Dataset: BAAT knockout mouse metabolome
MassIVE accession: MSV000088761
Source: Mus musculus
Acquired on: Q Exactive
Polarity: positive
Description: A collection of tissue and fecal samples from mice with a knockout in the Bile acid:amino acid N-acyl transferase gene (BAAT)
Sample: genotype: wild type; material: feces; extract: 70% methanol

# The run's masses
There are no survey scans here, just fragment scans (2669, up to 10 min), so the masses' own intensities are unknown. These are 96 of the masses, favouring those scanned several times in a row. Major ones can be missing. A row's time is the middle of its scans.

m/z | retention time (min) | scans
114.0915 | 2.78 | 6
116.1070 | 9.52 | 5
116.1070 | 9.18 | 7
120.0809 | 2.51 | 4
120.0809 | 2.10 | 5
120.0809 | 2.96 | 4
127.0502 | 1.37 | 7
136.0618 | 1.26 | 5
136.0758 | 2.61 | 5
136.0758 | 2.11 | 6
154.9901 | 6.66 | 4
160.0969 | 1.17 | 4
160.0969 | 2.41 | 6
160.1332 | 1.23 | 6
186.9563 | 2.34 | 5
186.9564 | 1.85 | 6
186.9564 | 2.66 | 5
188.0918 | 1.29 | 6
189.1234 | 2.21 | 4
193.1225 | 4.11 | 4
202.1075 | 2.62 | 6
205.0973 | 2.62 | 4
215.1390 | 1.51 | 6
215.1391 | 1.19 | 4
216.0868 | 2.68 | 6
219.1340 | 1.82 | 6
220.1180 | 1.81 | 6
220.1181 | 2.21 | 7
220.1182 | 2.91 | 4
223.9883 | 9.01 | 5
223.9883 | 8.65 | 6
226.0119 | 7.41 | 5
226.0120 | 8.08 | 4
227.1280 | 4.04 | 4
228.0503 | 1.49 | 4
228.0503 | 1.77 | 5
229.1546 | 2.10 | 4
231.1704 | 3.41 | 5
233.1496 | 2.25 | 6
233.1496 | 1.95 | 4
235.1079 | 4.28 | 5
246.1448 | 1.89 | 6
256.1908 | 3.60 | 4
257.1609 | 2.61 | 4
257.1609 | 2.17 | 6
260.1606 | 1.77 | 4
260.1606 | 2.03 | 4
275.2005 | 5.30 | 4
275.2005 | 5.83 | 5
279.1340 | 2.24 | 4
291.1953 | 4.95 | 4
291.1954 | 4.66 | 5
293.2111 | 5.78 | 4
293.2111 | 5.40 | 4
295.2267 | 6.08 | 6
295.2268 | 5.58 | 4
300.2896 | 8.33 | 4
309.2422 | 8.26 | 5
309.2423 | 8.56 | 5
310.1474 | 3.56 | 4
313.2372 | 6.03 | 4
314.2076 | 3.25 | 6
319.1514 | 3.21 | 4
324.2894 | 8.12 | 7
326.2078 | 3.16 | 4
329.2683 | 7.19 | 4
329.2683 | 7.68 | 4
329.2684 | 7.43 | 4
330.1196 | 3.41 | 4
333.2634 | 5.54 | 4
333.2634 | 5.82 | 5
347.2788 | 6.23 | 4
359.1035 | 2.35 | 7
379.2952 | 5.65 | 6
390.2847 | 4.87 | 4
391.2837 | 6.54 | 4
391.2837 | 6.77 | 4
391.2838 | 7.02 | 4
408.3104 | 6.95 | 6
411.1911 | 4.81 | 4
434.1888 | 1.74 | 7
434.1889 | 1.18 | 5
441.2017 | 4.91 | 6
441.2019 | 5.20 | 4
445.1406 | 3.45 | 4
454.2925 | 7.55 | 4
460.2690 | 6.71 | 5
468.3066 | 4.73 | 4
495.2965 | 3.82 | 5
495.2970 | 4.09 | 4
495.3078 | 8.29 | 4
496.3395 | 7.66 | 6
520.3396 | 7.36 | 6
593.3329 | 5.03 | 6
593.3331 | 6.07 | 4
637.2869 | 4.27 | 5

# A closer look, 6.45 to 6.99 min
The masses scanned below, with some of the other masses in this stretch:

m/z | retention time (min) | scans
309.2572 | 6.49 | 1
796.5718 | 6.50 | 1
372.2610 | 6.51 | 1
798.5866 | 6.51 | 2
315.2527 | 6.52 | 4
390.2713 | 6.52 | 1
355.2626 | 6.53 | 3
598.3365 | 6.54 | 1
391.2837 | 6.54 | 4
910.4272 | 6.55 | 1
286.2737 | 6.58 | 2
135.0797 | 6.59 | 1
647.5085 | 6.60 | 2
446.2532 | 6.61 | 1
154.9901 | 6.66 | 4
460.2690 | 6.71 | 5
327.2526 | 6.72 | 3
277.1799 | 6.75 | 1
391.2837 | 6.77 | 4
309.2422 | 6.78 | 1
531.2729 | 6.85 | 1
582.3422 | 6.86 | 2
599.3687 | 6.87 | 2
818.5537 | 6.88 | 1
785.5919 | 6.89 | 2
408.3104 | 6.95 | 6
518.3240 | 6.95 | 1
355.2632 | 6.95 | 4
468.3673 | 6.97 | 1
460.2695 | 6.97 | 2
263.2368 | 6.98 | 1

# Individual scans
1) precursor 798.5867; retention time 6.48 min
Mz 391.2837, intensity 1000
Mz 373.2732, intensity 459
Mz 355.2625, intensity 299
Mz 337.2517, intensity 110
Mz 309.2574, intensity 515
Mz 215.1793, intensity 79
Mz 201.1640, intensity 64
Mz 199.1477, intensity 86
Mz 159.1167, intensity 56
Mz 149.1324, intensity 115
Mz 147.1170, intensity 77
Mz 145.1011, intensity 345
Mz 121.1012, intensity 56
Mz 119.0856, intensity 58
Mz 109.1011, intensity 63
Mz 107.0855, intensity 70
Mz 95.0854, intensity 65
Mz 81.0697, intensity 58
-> [2M+NH4]+ of C24H38O4; probably 12-Ketolithocholic acid, CC(CCC(=O)O)C1CCC2C3CCC4CC(O)CCC4(C)C3CC(=O)C12C or a near isomer. Class: Steroids and steroid derivatives. Another ion of the same compound would help confirm this.
Peak formulas, by exact mass:
- 391.2837: C24H39O4+
- 373.2732: C24H37O3+
- 355.2625: C24H35O2+
- 337.2517: C24H33O+
- 309.2574: C23H33+
- 215.1793: C16H23+
- 201.1640: C15H21+
- 199.1477: C15H19+
- 159.1167: C12H15+
- 149.1324: C11H17+
- 147.1170: C11H15+
- 145.1011: C11H13+
- 121.1012: C9H13+
- 119.0856: C9H11+
- 109.1011: C8H13+
- 107.0855: C8H11+
- 95.0854: C7H11+
- 81.0697: C6H9+

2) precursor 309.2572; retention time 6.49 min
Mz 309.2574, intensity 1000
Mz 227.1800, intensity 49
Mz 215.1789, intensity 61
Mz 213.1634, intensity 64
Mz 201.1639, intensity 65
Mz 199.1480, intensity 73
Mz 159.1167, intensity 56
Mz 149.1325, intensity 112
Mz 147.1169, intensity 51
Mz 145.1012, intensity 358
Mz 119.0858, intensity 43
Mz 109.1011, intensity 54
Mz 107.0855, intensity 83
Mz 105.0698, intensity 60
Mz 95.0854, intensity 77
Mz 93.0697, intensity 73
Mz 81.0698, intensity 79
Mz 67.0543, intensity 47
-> Best ion formula, uncertain: C23H33+. This scan alone may not settle the call.
Peak formulas, by exact mass:
- 309.2574: C23H33+ precursor
- 227.1800: C17H23+ (C6H10 lost)
- 215.1789: C16H23+ (C7H10 lost)
- 213.1634: C16H21+ (C7H12 lost)
- 201.1639: C15H21+
- 199.1480: C15H19+
- 159.1167: C12H15+
- 149.1325: C11H17+
- 147.1169: C11H15+
- 145.1012: C11H13+
- 119.0858: C9H11+
- 109.1011: C8H13+
- 107.0855: C8H11+
- 105.0698: C8H9+
- 95.0854: C7H11+
- 93.0697: C7H9+
- 81.0698: C6H9+
- 67.0543: C5H7+

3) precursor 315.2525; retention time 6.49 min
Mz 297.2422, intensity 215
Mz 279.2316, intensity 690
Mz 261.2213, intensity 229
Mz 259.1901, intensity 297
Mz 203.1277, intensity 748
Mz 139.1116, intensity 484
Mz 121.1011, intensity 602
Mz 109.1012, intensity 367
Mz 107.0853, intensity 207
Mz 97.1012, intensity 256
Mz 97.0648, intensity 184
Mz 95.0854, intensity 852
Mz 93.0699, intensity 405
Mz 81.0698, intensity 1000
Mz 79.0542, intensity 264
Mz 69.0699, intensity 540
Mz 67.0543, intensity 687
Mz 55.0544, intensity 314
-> Tentatively the lipid FA 18:1;O2 (C18H34O4, [M+H]+).
Peak formulas, by exact mass:
- 297.2422: C18H33O3+ (H2O lost)
- 279.2316: C18H31O2+ (2 H2O lost)
- 261.2213: C18H29O+ (3 H2O lost)
- 259.1901: C14H27O4+ (C4H8 lost)
- 203.1277: C10H19O4+
- 139.1116: C9H15O+
- 121.1011: C9H13+
- 109.1012: C8H13+
- 107.0853: C8H11+
- 97.1012: C7H13+
- 97.0648: C6H9O+
- 95.0854: C7H11+
- 93.0699: C7H9+
- 81.0698: C6H9+
- 79.0542: C6H7+
- 69.0699: C5H9+
- 67.0543: C5H7+
- 55.0544: C4H7+

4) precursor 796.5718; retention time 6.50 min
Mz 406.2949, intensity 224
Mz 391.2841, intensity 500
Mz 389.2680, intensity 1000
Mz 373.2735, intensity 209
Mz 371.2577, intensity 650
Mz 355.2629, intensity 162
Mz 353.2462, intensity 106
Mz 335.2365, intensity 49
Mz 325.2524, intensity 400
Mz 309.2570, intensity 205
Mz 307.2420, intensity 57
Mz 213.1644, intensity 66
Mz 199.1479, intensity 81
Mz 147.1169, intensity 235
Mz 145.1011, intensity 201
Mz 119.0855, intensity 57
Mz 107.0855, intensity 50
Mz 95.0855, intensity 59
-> Best ion formula, uncertain: C48H78NO8+.
Peak formulas, by exact mass:
- 406.2949: C24H40NO4+
- 391.2841: C24H39O4+
- 389.2680: C24H37O4+
- 373.2735: C24H37O3+
- 371.2577: C24H35O3+
- 355.2629: C24H35O2+
- 353.2462: C24H33O2+
- 335.2365: C24H31O+
- 325.2524: C23H33O+
- 309.2570: C23H33+
- 307.2420: C23H31+
- 213.1644: C16H21+
- 199.1479: C15H19+
- 147.1169: C11H15+
- 145.1011: C11H13+
- 119.0855: C9H11+
- 107.0855: C8H11+
- 95.0855: C7H11+

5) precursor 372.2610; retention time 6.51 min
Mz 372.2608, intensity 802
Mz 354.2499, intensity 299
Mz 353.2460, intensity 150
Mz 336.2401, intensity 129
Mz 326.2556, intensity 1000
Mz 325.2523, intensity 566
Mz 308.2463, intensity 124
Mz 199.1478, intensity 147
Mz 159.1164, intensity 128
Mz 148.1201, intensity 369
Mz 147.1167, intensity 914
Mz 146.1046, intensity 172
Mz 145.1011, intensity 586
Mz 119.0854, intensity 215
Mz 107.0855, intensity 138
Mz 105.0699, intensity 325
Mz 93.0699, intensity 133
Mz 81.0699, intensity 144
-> Ion formula C24H35O3+; adduct and structure open. Class: Steroids and steroid derivatives. The selected precursor is its M+1 isotope peak.

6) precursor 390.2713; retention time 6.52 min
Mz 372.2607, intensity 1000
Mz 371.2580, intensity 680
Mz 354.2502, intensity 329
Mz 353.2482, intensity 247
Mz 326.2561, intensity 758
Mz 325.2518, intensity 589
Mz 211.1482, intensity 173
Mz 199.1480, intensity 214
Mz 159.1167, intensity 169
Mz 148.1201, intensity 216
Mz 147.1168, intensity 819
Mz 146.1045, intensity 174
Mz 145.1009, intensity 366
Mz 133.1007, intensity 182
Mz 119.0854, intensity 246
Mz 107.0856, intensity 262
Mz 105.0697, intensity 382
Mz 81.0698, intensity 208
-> Ion formula C24H37O4+; adduct and structure open. Class: Steroids and steroid derivatives. The selected precursor is its M+1 isotope peak.

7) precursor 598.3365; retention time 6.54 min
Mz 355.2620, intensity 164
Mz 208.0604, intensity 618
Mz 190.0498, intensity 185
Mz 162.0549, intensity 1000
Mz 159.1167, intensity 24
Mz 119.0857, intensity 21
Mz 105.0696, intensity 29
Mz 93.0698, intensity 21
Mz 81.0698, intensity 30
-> Formula candidates: C34H48NO8+, score 0.66; C27H53NO11P+, score 0.08. If C34H48NO8+: fragment formulas: 355.2620 C24H35O2+, 208.0604 C10H10NO4+, 190.0498 C10H8NO3+, 162.0549 C9H8NO2+.

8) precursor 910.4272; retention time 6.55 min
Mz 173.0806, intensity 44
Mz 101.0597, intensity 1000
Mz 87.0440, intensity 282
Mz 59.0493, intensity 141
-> Low-mass fragments fit 101.0597 C5H9O2+, 87.0440 C4H7O2+, 59.0493 C3H7O+.

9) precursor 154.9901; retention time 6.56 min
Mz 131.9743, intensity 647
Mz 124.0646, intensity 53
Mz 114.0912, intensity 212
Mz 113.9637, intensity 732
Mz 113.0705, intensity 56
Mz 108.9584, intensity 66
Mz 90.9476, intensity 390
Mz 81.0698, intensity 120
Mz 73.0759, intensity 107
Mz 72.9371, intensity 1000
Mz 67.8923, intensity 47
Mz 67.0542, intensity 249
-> Reads as iron adduct ion (FeC4H7N2O+).

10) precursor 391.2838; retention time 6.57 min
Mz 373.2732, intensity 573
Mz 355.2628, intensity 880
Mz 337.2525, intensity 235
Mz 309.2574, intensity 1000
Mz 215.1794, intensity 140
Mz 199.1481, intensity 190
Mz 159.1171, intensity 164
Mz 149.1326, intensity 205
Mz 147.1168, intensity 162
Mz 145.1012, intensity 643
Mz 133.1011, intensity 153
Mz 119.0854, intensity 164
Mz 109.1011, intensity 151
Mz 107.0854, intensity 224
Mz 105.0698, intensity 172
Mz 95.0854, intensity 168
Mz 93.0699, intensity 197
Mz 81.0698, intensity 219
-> Elutes with scan 1, and the two masses fit one molecule, C24H38O4, as [2M+NH4]+ there and [M+H]+ here. 12-Ketolithocholic acid, C24H38O4, [M+H]+, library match (level 2). SMILES OC(=O)CCC(C)C1CCC2C3CCC4CC(O)CCC4(C)C3CC(=O)C12C. Compound class: Lipids and lipid-like molecules / Steroids and steroid derivatives.
Peak formulas, by exact mass:
- 373.2732: C24H37O3+ (H2O lost)
- 355.2628: C24H35O2+ (2 H2O lost)
- 337.2525: C24H33O+ (3 H2O lost)
- 309.2574: C23H33+
- 215.1794: C16H23+
- 199.1481: C15H19+
- 159.1171: C12H15+
- 149.1326: C11H17+
- 147.1168: C11H15+
- 145.1012: C11H13+
- 133.1011: C10H13+
- 119.0854: C9H11+
- 109.1011: C8H13+
- 107.0854: C8H11+
- 105.0698: C8H9+
- 95.0854: C7H11+
- 93.0699: C7H9+
- 81.0698: C6H9+

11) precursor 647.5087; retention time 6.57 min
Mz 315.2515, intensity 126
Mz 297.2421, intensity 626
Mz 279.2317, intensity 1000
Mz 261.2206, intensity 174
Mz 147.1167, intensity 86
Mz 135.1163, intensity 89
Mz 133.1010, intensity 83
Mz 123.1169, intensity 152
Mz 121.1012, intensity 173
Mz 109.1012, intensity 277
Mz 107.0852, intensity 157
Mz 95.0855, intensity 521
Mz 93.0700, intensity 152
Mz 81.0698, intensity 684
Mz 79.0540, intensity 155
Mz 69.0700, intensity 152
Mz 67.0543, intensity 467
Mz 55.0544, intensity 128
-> Best ion formula, uncertain: C36H71O9+. Another ion of the same compound would help confirm this.
Peak formulas, by exact mass:
- 297.2421: C18H33O3+
- 279.2317: C18H31O2+
- 261.2206: C18H29O+
- 147.1167: C11H15+
- 135.1163: C10H15+
- 133.1010: C10H13+
- 123.1169: C9H15+
- 121.1012: C9H13+
- 109.1012: C8H13+
- 107.0852: C8H11+
- 95.0855: C7H11+
- 93.0700: C7H9+
- 81.0698: C6H9+
- 79.0540: C6H7+
- 69.0700: C5H9+
- 67.0543: C5H7+
- 55.0544: C4H7+

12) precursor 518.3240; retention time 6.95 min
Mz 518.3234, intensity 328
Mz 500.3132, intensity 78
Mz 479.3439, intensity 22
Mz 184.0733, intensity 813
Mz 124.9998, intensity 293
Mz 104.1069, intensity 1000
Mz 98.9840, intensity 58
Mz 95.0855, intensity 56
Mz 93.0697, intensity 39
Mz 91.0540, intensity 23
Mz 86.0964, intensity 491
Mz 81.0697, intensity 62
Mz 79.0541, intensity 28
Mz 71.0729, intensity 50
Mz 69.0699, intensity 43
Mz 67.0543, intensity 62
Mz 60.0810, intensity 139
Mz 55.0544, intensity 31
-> Level 3: LPC 18:3 | C26H48NO7P | [M+H]+.
Peak formulas, by exact mass:
- 518.3234: C26H49NO7P+ precursor
- 500.3132: C26H47NO6P+ (H2O lost)
- 184.0733: C5H15NO4P+
- 124.9998: C2H6O4P+
- 104.1069: C5H14NO+
- 98.9840: H4O4P+
- 95.0855: C7H11+
- 86.0964: C5H12N+
- 81.0697: C6H9+
- 69.0699: C5H9+
- 67.0543: C5H7+
- 60.0810: C3H10N+

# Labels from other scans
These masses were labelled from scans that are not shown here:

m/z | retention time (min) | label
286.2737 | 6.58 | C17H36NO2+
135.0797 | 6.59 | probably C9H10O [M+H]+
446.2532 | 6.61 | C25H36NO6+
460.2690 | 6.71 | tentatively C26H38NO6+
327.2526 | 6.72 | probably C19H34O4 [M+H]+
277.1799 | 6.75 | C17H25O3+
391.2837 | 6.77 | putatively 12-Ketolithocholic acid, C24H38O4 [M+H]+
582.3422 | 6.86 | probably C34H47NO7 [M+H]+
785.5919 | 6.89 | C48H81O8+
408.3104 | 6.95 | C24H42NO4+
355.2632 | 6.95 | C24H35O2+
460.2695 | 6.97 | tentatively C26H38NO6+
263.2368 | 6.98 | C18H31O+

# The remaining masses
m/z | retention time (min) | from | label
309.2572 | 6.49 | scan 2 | tentatively C23H33+
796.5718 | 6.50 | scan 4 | tentatively C48H78NO8+
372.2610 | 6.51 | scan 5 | perhaps an isotope peak of C24H35O3+
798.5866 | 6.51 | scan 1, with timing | probably [2M+NH4]+ of the molecule that gives 391.2837 (putatively 12-Ketolithocholic acid)
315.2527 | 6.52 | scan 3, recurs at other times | tentatively FA 18:1;O2, C18H34O4 [M+H]+ (perhaps background, or a peak's tail)
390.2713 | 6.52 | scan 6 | perhaps an isotope peak of C24H37O4+
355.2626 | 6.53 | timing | probably [M+H-2H2O]+ of the molecule that gives 391.2837 (putatively 12-Ketolithocholic acid)
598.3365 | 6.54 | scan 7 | not assigned
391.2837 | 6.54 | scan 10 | putatively 12-Ketolithocholic acid, C24H38O4 [M+H]+
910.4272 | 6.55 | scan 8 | not assigned
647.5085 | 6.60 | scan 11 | tentatively C36H71O9+
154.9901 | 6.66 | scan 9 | probably an iron adduct ion
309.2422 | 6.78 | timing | probably [M+H-H2O]+ of the molecule that gives 327.2526 (C19H34O4)
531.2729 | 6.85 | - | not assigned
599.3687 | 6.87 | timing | probably [M+NH4]+ of the molecule that gives 582.3422 (C34H47NO7)
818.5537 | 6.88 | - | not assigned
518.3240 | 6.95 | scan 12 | LPC 18:3, C26H48NO7P [M+H]+
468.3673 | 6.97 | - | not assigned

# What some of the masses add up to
- At 6.54 min, 3 masses probably come from one molecule, putatively 12-Ketolithocholic acid (C24H38O4): 391.2837 [M+H]+, 355.2626 [M+H-2H2O]+ and 798.5866 [2M+NH4]+.
- At 6.72 min, 2 masses probably come from one molecule, C19H34O4: 327.2526 [M+H]+ and 309.2422 [M+H-H2O]+.
- At 6.86 min, 2 masses probably come from one molecule, C34H47NO7: 582.3422 [M+H]+ and 599.3687 [M+NH4]+.